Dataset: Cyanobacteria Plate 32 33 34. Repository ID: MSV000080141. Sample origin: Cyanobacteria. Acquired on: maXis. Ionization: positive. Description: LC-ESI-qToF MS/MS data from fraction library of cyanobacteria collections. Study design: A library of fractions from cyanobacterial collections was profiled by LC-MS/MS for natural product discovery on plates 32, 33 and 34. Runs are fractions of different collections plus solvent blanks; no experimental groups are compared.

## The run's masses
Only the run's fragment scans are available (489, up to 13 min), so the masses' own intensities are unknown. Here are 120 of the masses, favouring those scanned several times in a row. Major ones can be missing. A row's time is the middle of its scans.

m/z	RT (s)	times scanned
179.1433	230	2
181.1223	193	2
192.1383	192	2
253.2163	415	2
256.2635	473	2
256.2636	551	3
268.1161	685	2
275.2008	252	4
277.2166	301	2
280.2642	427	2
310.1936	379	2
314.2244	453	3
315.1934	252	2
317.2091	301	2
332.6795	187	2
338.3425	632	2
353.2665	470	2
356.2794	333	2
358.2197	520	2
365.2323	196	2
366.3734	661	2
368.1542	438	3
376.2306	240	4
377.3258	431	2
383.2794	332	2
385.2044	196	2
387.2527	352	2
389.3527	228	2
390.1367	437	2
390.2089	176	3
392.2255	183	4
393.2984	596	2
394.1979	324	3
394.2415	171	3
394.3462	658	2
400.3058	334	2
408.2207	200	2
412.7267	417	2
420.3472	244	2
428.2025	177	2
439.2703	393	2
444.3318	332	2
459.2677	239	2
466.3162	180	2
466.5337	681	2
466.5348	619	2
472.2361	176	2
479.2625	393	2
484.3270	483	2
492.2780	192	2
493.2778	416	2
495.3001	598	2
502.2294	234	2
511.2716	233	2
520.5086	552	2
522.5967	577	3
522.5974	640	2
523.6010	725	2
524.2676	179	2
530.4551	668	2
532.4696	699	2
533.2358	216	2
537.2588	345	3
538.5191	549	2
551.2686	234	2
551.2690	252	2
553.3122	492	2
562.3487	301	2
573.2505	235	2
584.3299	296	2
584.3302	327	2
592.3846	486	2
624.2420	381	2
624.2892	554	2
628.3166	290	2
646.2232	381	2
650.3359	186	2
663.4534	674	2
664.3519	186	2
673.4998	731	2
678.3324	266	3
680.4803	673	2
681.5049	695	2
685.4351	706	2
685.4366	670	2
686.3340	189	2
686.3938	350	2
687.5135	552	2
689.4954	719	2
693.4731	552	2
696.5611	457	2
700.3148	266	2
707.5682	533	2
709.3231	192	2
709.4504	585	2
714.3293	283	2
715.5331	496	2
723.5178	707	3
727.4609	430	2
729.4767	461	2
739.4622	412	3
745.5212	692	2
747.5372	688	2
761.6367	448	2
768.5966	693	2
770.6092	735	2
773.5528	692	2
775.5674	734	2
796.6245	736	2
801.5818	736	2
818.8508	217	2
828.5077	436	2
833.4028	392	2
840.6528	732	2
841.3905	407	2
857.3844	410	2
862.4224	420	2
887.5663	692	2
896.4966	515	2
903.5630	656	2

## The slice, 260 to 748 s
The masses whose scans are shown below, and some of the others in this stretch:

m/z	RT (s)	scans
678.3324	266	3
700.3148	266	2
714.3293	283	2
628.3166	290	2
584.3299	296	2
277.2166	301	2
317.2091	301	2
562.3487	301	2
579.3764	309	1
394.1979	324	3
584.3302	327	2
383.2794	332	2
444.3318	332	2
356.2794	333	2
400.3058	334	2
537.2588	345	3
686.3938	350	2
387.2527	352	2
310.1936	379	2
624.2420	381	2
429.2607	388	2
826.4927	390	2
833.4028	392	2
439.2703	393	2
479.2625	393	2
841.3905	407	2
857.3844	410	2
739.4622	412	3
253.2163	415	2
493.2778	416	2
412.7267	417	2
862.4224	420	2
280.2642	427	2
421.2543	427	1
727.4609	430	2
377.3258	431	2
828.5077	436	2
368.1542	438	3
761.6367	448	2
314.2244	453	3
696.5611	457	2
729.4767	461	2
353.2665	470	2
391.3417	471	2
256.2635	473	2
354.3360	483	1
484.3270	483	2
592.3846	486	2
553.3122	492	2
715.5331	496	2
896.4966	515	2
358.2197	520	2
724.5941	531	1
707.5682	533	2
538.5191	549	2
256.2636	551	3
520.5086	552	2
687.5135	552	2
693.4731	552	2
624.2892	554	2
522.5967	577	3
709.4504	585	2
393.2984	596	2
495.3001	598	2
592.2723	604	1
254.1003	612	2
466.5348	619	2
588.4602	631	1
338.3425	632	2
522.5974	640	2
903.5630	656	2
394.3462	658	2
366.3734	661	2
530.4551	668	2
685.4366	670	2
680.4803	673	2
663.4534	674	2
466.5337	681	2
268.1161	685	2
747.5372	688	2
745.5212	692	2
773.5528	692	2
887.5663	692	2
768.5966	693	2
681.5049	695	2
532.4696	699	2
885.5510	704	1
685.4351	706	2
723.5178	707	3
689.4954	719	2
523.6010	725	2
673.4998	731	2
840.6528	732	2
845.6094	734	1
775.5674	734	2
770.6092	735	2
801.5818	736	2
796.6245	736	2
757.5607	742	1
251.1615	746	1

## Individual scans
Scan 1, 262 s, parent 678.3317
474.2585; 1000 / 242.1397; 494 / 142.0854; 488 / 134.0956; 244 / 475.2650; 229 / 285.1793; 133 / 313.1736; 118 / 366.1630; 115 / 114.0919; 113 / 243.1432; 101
C36H48N5O6S+; most likely C36H47N5O6S as [M+H]+. No structure assigned.
Peaks: 114.0919 C6H12NO+ | 134.0956 C9H12N+ | 142.0854 C7H12NO2+ | 366.1630 C21H24N3OS+

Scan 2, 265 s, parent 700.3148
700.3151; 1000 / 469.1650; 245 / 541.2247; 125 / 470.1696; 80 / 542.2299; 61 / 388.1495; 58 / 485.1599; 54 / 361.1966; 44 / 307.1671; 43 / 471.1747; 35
Appears at about the same time as scan 1, and the two masses fit one molecule, C36H47N5O6S, as [M+H]+ there and [M+Na]+ here. That would make the ion C36H47N5NaO6S+.

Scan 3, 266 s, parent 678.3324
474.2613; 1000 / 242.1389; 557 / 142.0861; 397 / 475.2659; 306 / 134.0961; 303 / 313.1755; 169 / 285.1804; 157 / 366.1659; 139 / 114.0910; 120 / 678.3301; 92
C36H48N5O6S+; most likely C36H47N5O6S as [M+H]+. No structure assigned.
Peaks: 114.0910 C6H12NO+ | 134.0961 C9H12N+ | 142.0861 C7H12NO2+ | 285.1804 C14H25N2O4+ | 313.1755 C15H25N2O5+ | 366.1659 C17H24N3O6+ | 678.3301 C36H48N5O6S+ precursor

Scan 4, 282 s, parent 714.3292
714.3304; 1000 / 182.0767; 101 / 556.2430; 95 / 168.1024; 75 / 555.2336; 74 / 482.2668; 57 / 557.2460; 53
C37H49N5NaO6S+; most likely C37H49N5O6S as [M+Na]+. No structure assigned. This scan alone may not settle the call.
Peaks: 168.1024 C9H14NO2+ | 182.0767 C4H12N3O5+ | 714.3304 C37H49N5NaO6S+ precursor

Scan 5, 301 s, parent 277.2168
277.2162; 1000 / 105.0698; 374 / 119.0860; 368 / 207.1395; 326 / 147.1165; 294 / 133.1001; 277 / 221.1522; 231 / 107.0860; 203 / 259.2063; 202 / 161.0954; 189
Composition C18H29O2+; not identified further.
Peaks: 105.0698 C8H9+ | 107.0860 C8H11+ | 119.0860 C9H11+ | 133.1001 C10H13+ | 147.1165 C11H15+ | 161.0954 C11H13O+ | 221.1522 C14H21O2+ | 259.2063 C18H27O+ | 277.2162 C18H29O2+ precursor

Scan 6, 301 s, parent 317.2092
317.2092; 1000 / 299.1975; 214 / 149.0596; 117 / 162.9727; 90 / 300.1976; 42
Ion formula probably C18H30NaO3+.
Peaks: 149.0596 C9H9O2+ | 299.1975 C18H28NaO2+ | 317.2092 C18H30NaO3+ precursor

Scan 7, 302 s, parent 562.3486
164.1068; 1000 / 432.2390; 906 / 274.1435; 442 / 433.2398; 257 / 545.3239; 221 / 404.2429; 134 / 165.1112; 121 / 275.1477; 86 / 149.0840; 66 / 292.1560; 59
Ion formula probably C30H48N3O7+. Another ion of the same compound would help confirm this.
Peaks: 164.1068 C10H14NO+ | 274.1435 C16H20NO3+ | 292.1560 C16H22NO4+ | 404.2429 C23H34NO5+ | 432.2390 C24H34NO6+ | 545.3239 C30H45N2O7+

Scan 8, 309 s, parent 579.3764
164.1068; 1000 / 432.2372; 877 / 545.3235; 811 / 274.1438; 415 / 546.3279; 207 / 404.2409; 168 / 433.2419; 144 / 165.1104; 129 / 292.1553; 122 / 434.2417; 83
Ion formula probably C30H51N4O7+.
Peaks: 164.1068 C10H14NO+ | 274.1438 C16H20NO3+ | 292.1553 C16H22NO4+ | 432.2372 C24H34NO6+

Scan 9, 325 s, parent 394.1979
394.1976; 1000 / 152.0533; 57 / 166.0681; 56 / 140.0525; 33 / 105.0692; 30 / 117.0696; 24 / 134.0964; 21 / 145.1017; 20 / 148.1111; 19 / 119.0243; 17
Fragments with one fitting formula: 145.1017 C11H13+, 134.0964 C9H12N+, 117.0696 C9H9+, 105.0692 C8H9+. No confident formula. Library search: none.

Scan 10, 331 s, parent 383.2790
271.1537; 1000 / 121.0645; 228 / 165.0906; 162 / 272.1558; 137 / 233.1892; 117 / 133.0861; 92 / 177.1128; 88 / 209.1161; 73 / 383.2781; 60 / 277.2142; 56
Tentatively Triton X-45(n=4), CC(C)(C)CC(C)(C)c1ccc(OCCOCCOCCOCCO)cc1 (C22H38O5, [M+H]+). Likely class: Benzene and substituted derivatives.
Structure candidates for C22H38O5 [M+H]+, most likely first: Triton X-45(n=4), CC(C)(C)CC(C)(C)c1ccc(OCCOCCOCCOCCO)cc1: 0.70 | CCCCCC(C)(C)c1ccc(OCCOCCOCCOCCO)cc1: 0.04 | something else: 0.26
Peaks: 121.0645 C8H9O+ | 165.0906 C10H13O2+ | 209.1161 C12H17O3+ | 233.1892 C16H25O+ | 271.1537 C14H23O5+ | 277.2142 C18H29O2+ | 383.2781 C22H39O5+ precursor

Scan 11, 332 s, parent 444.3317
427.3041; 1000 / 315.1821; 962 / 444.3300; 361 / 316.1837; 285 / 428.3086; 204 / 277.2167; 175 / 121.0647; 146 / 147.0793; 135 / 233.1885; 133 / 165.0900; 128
[M+NH4]+ of C24H42O6, probably CC(C)(C)CC(C)(C)c1ccc(OCCOCCOCCOCCOCCO)cc1. Likely class: Benzene and substituted derivatives.
Structure candidates for C24H42O6 [M+NH4]+, most likely first: CC(C)(C)CC(C)(C)c1ccc(OCCOCCOCCOCCOCCO)cc1: 0.74 | CCCCCC(C)(C)c1ccc(OCCOCCOCCOCCOCCO)cc1: 0.05 | something else: 0.21
Peaks: 121.0647 C8H9O+ | 147.0793 C10H11O+ | 165.0900 C10H13O2+ | 233.1885 C16H25O+ | 315.1821 C16H27O6+ | 427.3041 C24H43O6+ | 444.3300 C24H46NO6+ precursor

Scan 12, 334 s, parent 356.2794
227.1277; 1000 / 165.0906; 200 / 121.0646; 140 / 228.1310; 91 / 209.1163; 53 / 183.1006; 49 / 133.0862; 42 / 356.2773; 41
Tentatively CC(C)(C)CC(C)(C)c1ccc(OCCOCCOCCO)cc1 (C20H34O4, [M+NH4]+). Likely class: Benzene and substituted derivatives.
Structure candidates for C20H34O4 [M+NH4]+, most likely first: CC(C)(C)CC(C)(C)c1ccc(OCCOCCOCCO)cc1: 0.63 | CCCCCC(C)(C)c1ccc(OCCOCCOCCO)cc1: 0.06 | something else: 0.31
Peaks: 121.0646 C8H9O+ | 165.0906 C10H13O2+ | 183.1006 C10H15O3+ | 227.1277 C12H19O4+ | 356.2773 C20H38NO4+ precursor

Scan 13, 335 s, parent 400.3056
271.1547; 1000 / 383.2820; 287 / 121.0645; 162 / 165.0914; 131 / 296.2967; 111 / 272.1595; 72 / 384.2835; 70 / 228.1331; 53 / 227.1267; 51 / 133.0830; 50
Comes out with scan 10, and together they fit one molecule, C22H38O5, as [M+H]+ there and [M+NH4]+ here. The ion is then C22H42NO5+.
Peaks: 121.0645 C8H9O+ | 165.0914 C10H13O2+ | 227.1267 C12H19O4+ | 271.1547 C14H23O5+ | 296.2967 C19H38NO+

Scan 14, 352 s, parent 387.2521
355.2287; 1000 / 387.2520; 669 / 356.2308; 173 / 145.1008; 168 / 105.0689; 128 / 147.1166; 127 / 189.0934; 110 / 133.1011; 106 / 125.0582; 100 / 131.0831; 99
C24H35O4+; most likely C24H34O4 as [M+H]+. No structure assigned.
Peaks: 105.0689 C8H9+ | 133.1011 C10H13+ | 145.1008 C11H13+ | 147.1166 C11H15+ | 355.2287 C23H31O3+ | 387.2520 C24H35O4+ precursor

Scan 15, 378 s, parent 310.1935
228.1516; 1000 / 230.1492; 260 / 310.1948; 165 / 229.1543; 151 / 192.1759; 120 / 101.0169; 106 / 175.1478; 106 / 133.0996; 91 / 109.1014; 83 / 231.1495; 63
Fragments with one fitting formula: 109.1014 C8H13+. Tentative formulas, best first: C18H29ClNO+, score 0.36. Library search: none.

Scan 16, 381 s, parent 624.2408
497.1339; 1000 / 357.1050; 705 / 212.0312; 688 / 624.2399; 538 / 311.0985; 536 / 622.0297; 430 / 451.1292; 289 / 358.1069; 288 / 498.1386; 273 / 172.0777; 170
No confident formula. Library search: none.

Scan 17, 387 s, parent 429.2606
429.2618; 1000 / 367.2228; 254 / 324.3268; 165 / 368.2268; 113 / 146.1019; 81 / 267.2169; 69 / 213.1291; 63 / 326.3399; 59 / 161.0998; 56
Composition C24H38NaO5+; not identified further. This scan alone may not settle the call.

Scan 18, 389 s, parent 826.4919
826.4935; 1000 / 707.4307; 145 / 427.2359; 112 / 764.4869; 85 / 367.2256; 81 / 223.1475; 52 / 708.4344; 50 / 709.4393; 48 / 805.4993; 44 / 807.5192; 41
C42H69N5NaO10+; most likely C42H69N5O10 as [M+Na]+. No structure assigned. Another ion of the same compound would help confirm this.
Peaks: 223.1475 C17H19+ | 826.4935 C42H69N5NaO10+ precursor

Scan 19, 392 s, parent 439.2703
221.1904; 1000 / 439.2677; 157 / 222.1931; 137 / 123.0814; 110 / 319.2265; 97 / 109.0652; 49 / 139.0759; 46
Ion formula probably C24H39O7+.
Peaks: 109.0652 C7H9O+ | 123.0814 C8H11O+ | 139.0759 C8H11O2+ | 221.1904 C15H25O+ | 319.2265 C20H31O3+ | 439.2677 C24H39O7+ precursor

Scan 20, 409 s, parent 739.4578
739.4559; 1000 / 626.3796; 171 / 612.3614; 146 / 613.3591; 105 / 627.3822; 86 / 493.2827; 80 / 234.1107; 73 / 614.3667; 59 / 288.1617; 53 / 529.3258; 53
C39H64N4NaO8+; most likely C39H64N4O8 as [M+Na]+. No structure assigned. Likely class: Peptidomimetics.
Structure candidates for C39H64N4O8 [M+Na]+, most likely first: Veraguamide E, C#CCCCC1OC(=O)C(C(C)C)N(C)C(=O)C2CCCN2C(=O)C(C(C)CC)OC(=O)C(C(C)CC)N(C)C(=O)C(C(C)CC)NC(=O)C1C: 0.19 | C#CCCCCC1OC(=O)C(C(C)C)N(C)C(=O)C2CCCN2C(=O)C(C(C)CC)OC(=O)C(C(C)CC)N(C)C(=O)C(C(C)C)NC(=O)C1C (in silico): 0.04 | C#CCCCCC1OC(=O)C(C(C)CC)N(C)C(=O)C2CCCN2C(=O)C(C(C)CC)OC(=O)C(C(C)C)N(C)C(=O)C(C(C)C)NC(=O)C1C (in silico): 0.03 | something else: 0.74
Peaks: 234.1107 C11H17NNaO3+ | 288.1617 C20H20N2+• | 493.2827 C27H41O8+ | 627.3822 C35H56NaO8+ | 739.4559 C39H64N4NaO8+ precursor

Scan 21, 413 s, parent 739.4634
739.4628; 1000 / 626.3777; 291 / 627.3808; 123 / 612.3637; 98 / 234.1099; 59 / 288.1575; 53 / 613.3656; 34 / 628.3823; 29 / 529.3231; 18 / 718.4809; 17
C39H64N4NaO8+; most likely C39H64N4O8 as [M+Na]+. No structure assigned. Likely class: Peptidomimetics.
Structure candidates for C39H64N4O8 [M+Na]+, most likely first: Veraguamide E, C#CCCCC1OC(=O)C(C(C)C)N(C)C(=O)C2CCCN2C(=O)C(C(C)CC)OC(=O)C(C(C)CC)N(C)C(=O)C(C(C)CC)NC(=O)C1C: 0.19 | C#CCCCCC1OC(=O)C(C(C)C)N(C)C(=O)C2CCCN2C(=O)C(C(C)CC)OC(=O)C(C(C)CC)N(C)C(=O)C(C(C)C)NC(=O)C1C (in silico): 0.04 | C#CCCCCC1OC(=O)C(C(C)CC)N(C)C(=O)C2CCCN2C(=O)C(C(C)CC)OC(=O)C(C(C)C)N(C)C(=O)C(C(C)C)NC(=O)C1C (in silico): 0.03 | something else: 0.74

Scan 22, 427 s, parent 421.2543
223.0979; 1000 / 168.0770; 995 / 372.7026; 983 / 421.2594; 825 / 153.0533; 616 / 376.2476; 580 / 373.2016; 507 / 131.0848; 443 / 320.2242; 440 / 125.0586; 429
Fragments with one fitting formula: 131.0848 C10H11+. No confident formula. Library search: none.

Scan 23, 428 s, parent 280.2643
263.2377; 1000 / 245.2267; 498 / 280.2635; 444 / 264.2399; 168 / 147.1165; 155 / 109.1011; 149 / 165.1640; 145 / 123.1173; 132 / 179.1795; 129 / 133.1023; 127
Composition C18H34NO+; not identified further.
Peaks: 109.1011 C8H13+ | 123.1173 C9H15+ | 147.1165 C11H15+ | 165.1640 C12H21+ | 179.1795 C13H23+ | 245.2267 C18H29+ | 263.2377 C18H31O+ | 280.2635 C18H34NO+ precursor

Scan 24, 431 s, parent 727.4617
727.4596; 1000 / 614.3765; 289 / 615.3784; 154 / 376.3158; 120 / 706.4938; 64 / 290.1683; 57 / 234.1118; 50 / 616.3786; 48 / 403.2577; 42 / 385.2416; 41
C38H64N4NaO8+; most likely C38H64N4O8 as [M+Na]+. No structure assigned. Likely class: Peptidomimetics.
Structure candidates for C38H64N4O8 [M+Na]+, most likely first: C=CCCCCC1OC(=O)C(C(C)C)N(C)C(=O)C2CCCN2C(=O)C(C(C)CC)OC(=O)C(C(C)C)N(C)C(=O)C(C(C)C)NC(=O)C1C (in silico): 0.15 | something else: 0.85
Peaks: 234.1118 C13H16NO3+ | 290.1683 C10H25N3NaO5+ | 385.2416 C16H34N4NaO5+ | 727.4596 C38H64N4NaO8+ precursor

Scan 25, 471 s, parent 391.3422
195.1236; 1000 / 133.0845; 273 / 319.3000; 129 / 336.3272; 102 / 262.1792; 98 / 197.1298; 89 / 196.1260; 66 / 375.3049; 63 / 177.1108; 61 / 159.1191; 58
Composition C22H47O5+; not identified further. Another ion of the same compound would help confirm this.
Peaks: 195.1236 C8H19O5+ | 319.3000 C22H39O+

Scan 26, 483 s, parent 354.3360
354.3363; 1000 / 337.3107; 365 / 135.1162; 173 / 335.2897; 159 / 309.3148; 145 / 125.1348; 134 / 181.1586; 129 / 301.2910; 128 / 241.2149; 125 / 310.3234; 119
Ion formula probably C22H44NO2+.
Peaks: 135.1162 C10H15+ | 181.1586 C12H21O+ | 241.2149 C15H29O2+ | 309.3148 C21H41O+ | 337.3107 C22H41O2+ | 354.3363 C22H44NO2+ precursor

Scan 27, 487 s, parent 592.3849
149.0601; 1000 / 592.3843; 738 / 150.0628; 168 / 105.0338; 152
C33H54NO8+; most likely C33H50O8 as [M+NH4]+. No structure assigned. Likely class: Benzene and substituted derivatives.
Structure candidates for C33H50O8 [M+NH4]+, most likely first: CCCCCCCCc1ccc(OCCOCCOCCOCCOCCOCCOC(=O)c2ccccc2)cc1: 0.16 | CC(C)(C)CC(C)(C)c1ccc(OCCOCCOCCOCCOCCOCCOC(=O)c2ccccc2)cc1 (in silico): 0.15 | something else: 0.69
Peaks: 105.0338 C7H5O+ | 149.0601 C9H9O2+ | 592.3843 C33H54NO8+ precursor

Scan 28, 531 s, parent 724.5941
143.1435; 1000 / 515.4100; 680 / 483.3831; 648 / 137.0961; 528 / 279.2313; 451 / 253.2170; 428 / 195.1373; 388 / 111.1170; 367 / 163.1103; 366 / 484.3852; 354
Fragments with one fitting formula: 143.1435 C9H19O+, 111.1170 C8H15+. No confident formula. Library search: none.

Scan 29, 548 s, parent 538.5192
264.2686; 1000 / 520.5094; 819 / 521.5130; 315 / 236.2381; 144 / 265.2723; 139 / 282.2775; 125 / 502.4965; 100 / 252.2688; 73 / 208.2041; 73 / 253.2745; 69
ceramide; Cer 18:1;O2/16:0; C34H67NO3; [M+H]+.
Peaks: 236.2381 C16H30N+ | 252.2688 C17H34N+ | 264.2686 C18H34N+ | 282.2775 C18H36NO+ | 502.4965 C34H64NO+ | 520.5094 C34H66NO2+

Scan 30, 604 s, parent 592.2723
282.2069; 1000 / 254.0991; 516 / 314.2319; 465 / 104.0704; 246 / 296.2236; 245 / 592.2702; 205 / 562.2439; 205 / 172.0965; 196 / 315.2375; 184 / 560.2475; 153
Mass differences fit CH4O to 560.2475. Fragments with one fitting formula: 104.0704 C4H10NO2+. No confident formula. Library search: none.

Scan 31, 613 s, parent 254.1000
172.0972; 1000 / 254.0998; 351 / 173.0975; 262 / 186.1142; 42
C10H17NNaO5+; most likely C10H17NO5 as [M+Na]+. No structure assigned. Likely class: Carboxylic acids and derivatives.
Structure candidates for C10H17NO5 [M+Na]+, most likely first: 2-[acetyl(2-acetyloxyethyl)amino]ethyl acetate, CC(=O)OCCN(CCOC(C)=O)C(C)=O: 0.42 | (2-acetamido-3-acetyloxybutyl) acetate, CC(=O)NC(COC(C)=O)C(C)OC(C)=O: 0.04 | CC(=O)OCC(COC(C)=O)N(C)C(C)=O (in silico): 0.03 | something else: 0.51
Peaks: 172.0972 C8H14NO3+ | 254.0998 C10H17NNaO5+ precursor

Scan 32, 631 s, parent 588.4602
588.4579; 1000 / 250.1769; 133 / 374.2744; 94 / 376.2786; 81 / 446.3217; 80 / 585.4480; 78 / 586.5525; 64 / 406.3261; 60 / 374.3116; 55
Ion formula probably C34H63NNaO5+. Another ion of the same compound would help confirm this.

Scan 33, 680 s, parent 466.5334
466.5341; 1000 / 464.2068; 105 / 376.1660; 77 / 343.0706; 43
Ion formula probably C32H68N+. This scan alone may not settle the call.

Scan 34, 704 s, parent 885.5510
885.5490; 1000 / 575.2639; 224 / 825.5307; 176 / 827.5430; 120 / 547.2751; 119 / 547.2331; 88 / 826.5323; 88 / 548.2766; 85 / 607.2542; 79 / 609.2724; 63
Ion formula probably C55H73N4O6+.
Structure candidates for C55H72N4O6 [M+H]+, most likely first: CC=C1c2cc3[nH]c4c(c3C)C(=O)C(C(=O)OC)=c4c3nc(cc4[nH]c(cc(n2)C1C)c(=C(C)O)c4C)C(C)C3CCC(=O)OCC=C(C)CCCC(C)CCCC(C)CCC=C(C)C: 0.15 | Pheophytin-b, C=Cc1c(C)c2cc3nc(c4c5[nH]c(cc6nc(cc1[nH]2)C(C=O)=C6CC)c(C)c5C(=O)C4C(=O)OC)C(CCC(=O)OCC=C(C)CCCC(C)CCCC(C)CCCC(C)C)C3C: 0.05 | CCC1=C(C)c2cc3[nH]c(cc4nc(c5c6[nH]c(cc1n2)c(C)c6C(O)=C5C(=O)OC)C(CCC(=O)OCC=C(C)CCCC(C)CCCC(C)CCCC(C)C)=C4C)c(C)c3C(C)=O: 0.04 | C=CC1=C(CO)c2cc3[nH]c(cc4nc(c5c6[nH]c(cc1n2)c(C)c6C(O)=C5C(=O)OC)C(CCC(=O)OCC=C(C)CCCC(C)CCCC(C)CCCC(C)C)C4C)c(C)c3C=C: 0.03 | something else: 0.73
Peaks: 547.2331 C33H31N4O4+ | 547.2751 C36H37NO4+• | 575.2639 C35H35N4O4+ | 607.2542 C35H35N4O6+ | 609.2724 C35H37N4O6+ | 825.5307 C53H69N4O4+ | 827.5430 C53H71N4O4+ | 885.5490 C55H73N4O6+ precursor

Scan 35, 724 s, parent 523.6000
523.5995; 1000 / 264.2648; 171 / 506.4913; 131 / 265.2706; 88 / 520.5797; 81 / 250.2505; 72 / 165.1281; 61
Composition C36H76N+; not identified further. What was isolated is the M+1 isotope of that ion.

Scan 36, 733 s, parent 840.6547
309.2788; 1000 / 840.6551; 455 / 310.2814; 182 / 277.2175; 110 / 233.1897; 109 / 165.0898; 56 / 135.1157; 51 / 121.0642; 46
C48H90NO10+; most likely C48H86O10 as [M+NH4]+. No structure assigned.
Structure candidates for C48H86O10 [M+NH4]+, most likely first: CCCCCCCCC=CCCCCCCCC(=O)OCCOCCOCCOCCOCCOCCOCCOCCOc1ccc(CCCCCCCC)cc1 (in silico): 0.22 | something else: 0.78
Peaks: 121.0642 C8H9O+ | 135.1157 C10H15+ | 165.0898 C10H13O2+ | 233.1897 C16H25O+ | 277.2175 C18H29O2+ | 309.2788 C20H37O2+ | 840.6551 C48H90NO10+ precursor

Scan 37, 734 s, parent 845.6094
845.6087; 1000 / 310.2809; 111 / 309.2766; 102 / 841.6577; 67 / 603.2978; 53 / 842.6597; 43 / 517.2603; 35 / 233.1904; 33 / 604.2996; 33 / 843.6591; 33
Appears at about the same time as scan 36, and the two masses fit one molecule, C48H86O10, as [M+NH4]+ there and [M+Na]+ here. The ion is then C48H86NaO10+.

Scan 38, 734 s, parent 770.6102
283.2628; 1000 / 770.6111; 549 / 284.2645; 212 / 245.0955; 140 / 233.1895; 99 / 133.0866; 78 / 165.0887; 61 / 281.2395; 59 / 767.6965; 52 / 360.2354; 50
Tentatively CCCCCCCCCCCCCCCC(=O)OCCOCCOCCOCCOCCOCCOCCOc1ccc(CCCCCCCC)cc1 or a related isomer (C44H80O9, [M+NH4]+). Likely class: Benzene and substituted derivatives.
Structure candidates for C44H80O9 [M+NH4]+, most likely first: CCCCCCCCCCCCCCCC(=O)OCCOCCOCCOCCOCCOCCOCCOc1ccc(CCCCCCCC)cc1: 0.42 | CCCCCCCCCCCCCCCC(=O)OCCOCCOCCOCCOCCOCCOCCOc1ccc(C(C)(C)CC(C)(C)C)cc1 (in silico): 0.03 | something else: 0.55
Peaks: 233.1895 C16H25O+ | 245.0955 C18H13O+ | 283.2628 C18H35O2+ | 360.2354 C18H34NO6+ | 770.6111 C44H84NO9+ precursor

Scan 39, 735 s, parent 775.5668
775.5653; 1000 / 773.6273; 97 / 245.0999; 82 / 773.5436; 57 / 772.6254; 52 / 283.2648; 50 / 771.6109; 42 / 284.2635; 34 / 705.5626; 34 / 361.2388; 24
Elutes with scan 38, and the two masses fit one molecule, C44H80O9, as [M+NH4]+ there and [M+Na]+ here. The ion is then C44H80NaO9+.

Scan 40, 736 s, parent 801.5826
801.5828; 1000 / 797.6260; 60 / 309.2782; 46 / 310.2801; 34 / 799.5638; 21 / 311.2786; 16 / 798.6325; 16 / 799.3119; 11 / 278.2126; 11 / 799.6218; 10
Ion formula probably C46H82NaO9+. Another ion of the same compound would help confirm this.

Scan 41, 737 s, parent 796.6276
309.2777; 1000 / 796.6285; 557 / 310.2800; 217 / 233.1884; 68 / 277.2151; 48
C46H86NO9+; most likely C46H82O9 as [M+NH4]+. No structure assigned.
Structure candidates for C46H82O9 [M+NH4]+, most likely first: CCCCCCCCC=CCCCCCCCC(=O)OCCOCCOCCOCCOCCOCCOCCOc1ccc(CCCCCCCC)cc1 (in silico): 0.22 | something else: 0.78
Peaks: 233.1884 C16H25O+ | 277.2151 C18H29O2+ | 309.2777 C20H37O2+ | 796.6285 C46H86NO9+ precursor

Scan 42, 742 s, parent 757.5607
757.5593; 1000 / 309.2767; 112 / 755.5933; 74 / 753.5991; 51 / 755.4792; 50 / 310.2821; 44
Composition C44H78NaO8+; not identified further. Another ion of the same compound would help confirm this.

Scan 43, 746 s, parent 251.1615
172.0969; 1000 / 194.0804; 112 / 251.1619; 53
Ion formula probably C10H23N2O5+.
Peaks: 172.0969 C8H14NO3+ | 251.1619 C10H23N2O5+ precursor

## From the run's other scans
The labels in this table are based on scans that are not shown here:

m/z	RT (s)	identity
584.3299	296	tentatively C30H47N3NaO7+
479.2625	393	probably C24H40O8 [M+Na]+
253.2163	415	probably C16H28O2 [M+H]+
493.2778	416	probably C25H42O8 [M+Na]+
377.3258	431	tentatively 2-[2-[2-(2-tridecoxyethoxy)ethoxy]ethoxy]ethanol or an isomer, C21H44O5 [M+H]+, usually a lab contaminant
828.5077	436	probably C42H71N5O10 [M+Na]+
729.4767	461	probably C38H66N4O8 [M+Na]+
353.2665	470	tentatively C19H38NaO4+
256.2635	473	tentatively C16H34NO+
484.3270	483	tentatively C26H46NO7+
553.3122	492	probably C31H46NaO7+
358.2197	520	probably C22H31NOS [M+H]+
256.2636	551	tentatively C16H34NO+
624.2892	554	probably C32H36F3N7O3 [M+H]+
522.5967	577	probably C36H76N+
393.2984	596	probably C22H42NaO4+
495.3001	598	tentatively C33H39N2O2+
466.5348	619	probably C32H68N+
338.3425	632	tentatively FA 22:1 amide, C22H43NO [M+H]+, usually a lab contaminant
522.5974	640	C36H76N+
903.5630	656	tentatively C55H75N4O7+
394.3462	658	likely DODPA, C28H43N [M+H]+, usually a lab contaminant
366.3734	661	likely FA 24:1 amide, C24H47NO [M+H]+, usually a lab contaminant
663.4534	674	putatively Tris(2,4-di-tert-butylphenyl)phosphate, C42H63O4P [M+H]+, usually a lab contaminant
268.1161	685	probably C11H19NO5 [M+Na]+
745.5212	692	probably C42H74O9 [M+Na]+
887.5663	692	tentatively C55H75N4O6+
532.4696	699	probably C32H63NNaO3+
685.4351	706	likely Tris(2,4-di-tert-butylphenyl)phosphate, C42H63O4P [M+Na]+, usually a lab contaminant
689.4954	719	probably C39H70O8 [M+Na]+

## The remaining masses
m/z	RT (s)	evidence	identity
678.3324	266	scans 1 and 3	probably C36H47N5O6S [M+H]+
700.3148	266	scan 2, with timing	probably [M+Na]+ of the molecule that gives 678.3324 (C36H47N5O6S)
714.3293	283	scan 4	probably C37H49N5O6S [M+Na]+
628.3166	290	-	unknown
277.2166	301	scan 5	C18H29O2+
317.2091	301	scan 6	tentatively C18H30NaO3+
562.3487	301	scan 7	tentatively C30H48N3O7+
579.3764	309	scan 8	tentatively C30H51N4O7+
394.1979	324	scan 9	unknown
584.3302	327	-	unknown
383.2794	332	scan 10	tentatively Triton X-45(n=4), C22H38O5 [M+H]+, usually a lab contaminant
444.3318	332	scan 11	likely CC(C)(C)CC(C)(C)c1ccc(OCCOCCOCCOCCOCCO)cc1, C24H42O6 [M+NH4]+, usually a lab contaminant
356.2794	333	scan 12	tentatively CC(C)(C)CC(C)(C)c1ccc(OCCOCCOCCO)cc1, C20H34O4 [M+NH4]+, usually a lab contaminant
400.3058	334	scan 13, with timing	probably [M+NH4]+ of the molecule that gives 383.2794 (tentatively Triton X-45(n=4)), usually a lab contaminant
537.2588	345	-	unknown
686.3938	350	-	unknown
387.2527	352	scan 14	probably C24H34O4 [M+H]+
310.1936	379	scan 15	unknown
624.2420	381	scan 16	unknown
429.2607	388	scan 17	probably C24H38NaO5+
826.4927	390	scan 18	probably C42H69N5O10 [M+Na]+
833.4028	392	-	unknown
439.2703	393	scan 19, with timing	probably [M+H-H2O]+ of the molecule that gives 479.2625 (C24H40O8)
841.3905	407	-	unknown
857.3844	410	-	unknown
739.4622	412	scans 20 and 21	probably C39H64N4O8 [M+Na]+
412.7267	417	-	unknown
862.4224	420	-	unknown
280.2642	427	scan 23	C18H34NO+
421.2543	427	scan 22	unknown
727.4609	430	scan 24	probably C38H64N4O8 [M+Na]+
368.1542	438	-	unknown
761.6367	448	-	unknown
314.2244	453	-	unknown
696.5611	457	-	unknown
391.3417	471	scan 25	probably C22H47O5+
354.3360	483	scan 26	tentatively C22H44NO2+
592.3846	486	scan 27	probably C33H50O8 [M+NH4]+
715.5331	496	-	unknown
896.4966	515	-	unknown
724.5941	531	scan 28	unknown
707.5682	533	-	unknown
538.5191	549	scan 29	Cer 18:1;O2/16:0, C34H67NO3 [M+H]+
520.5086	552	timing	probably [M+H-H2O]+ of the molecule that gives 538.5191 (Cer 18:1;O2/16:0)
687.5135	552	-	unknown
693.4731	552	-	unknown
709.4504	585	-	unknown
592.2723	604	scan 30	unknown
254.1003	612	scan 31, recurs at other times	probably C10H17NO5 [M+Na]+ (perhaps background, or a peak's tail)
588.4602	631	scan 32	tentatively C34H63NNaO5+
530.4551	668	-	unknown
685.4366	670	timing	probably [M+Na]+ of the molecule that gives 663.4534 (putatively Tris(2,4-di-tert-butylphenyl)phosphate), usually a lab contaminant
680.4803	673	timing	probably [M+NH4]+ of the molecule that gives 663.4534 (putatively Tris(2,4-di-tert-butylphenyl)phosphate), usually a lab contaminant
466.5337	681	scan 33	tentatively C32H68N+
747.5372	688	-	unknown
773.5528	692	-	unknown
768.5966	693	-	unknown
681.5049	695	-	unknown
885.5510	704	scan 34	tentatively C55H73N4O6+
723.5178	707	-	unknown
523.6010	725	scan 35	perhaps an isotope peak of C36H76N+
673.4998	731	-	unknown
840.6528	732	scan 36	probably C48H86O10 [M+NH4]+
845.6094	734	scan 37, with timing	probably [M+Na]+ of the molecule that gives 840.6528 (C48H86O10)
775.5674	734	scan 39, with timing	probably [M+Na]+ of the molecule that gives 770.6092 (C44H80O9), usually a lab contaminant
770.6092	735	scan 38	tentatively CCCCCCCCCCCCCCCC(=O)OCCOCCOCCOCCOCCOCCOCCOc1ccc(CCCCCCCC)cc1 or an isomer, C44H80O9 [M+NH4]+, usually a lab contaminant
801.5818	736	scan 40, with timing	probably [M+Na]+ of the molecule that gives 796.6245 (C46H82O9)
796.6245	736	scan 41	probably C46H82O9 [M+NH4]+
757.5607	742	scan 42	probably C44H78NaO8+
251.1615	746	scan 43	tentatively C10H23N2O5+

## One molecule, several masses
- At 266 s, 2 masses probably come from one molecule, C36H47N5O6S: 678.3324 [M+H]+ and 700.3148 [M+Na]+.
- At 332 s, 2 masses probably come from one molecule, tentatively Triton X-45(n=4) (C22H38O5), usually a lab contaminant: 383.2794 [M+H]+ and 400.3058 [M+NH4]+.
- At 393 s, 2 masses probably come from one molecule, C24H40O8: 479.2625 [M+Na]+ and 439.2703 [M+H-H2O]+.
- At 549 s, 2 masses probably come from one molecule, Cer 18:1;O2/16:0 (C34H67NO3): 538.5191 [M+H]+ and 520.5086 [M+H-H2O]+.
- At 674 s, 3 masses probably come from one molecule, putatively Tris(2,4-di-tert-butylphenyl)phosphate (C42H63O4P), usually a lab contaminant: 663.4534 [M+H]+, 685.4366 [M+Na]+ and 680.4803 [M+NH4]+.
- At 732 s, 2 masses probably come from one molecule, C48H86O10: 840.6528 [M+NH4]+ and 845.6094 [M+Na]+.
- At 735 s, 2 masses probably come from one molecule, tentatively CCCCCCCCCCCCCCCC(=O)OCCOCCOCCOCCOCCOCCOCCOc1ccc(CCCCCCCC)cc1 or an isomer (C44H80O9), usually a lab contaminant: 770.6092 [M+NH4]+ and 775.5674 [M+Na]+.
- At 736 s, 2 masses probably come from one molecule, C46H82O9: 796.6245 [M+NH4]+ and 801.5818 [M+Na]+.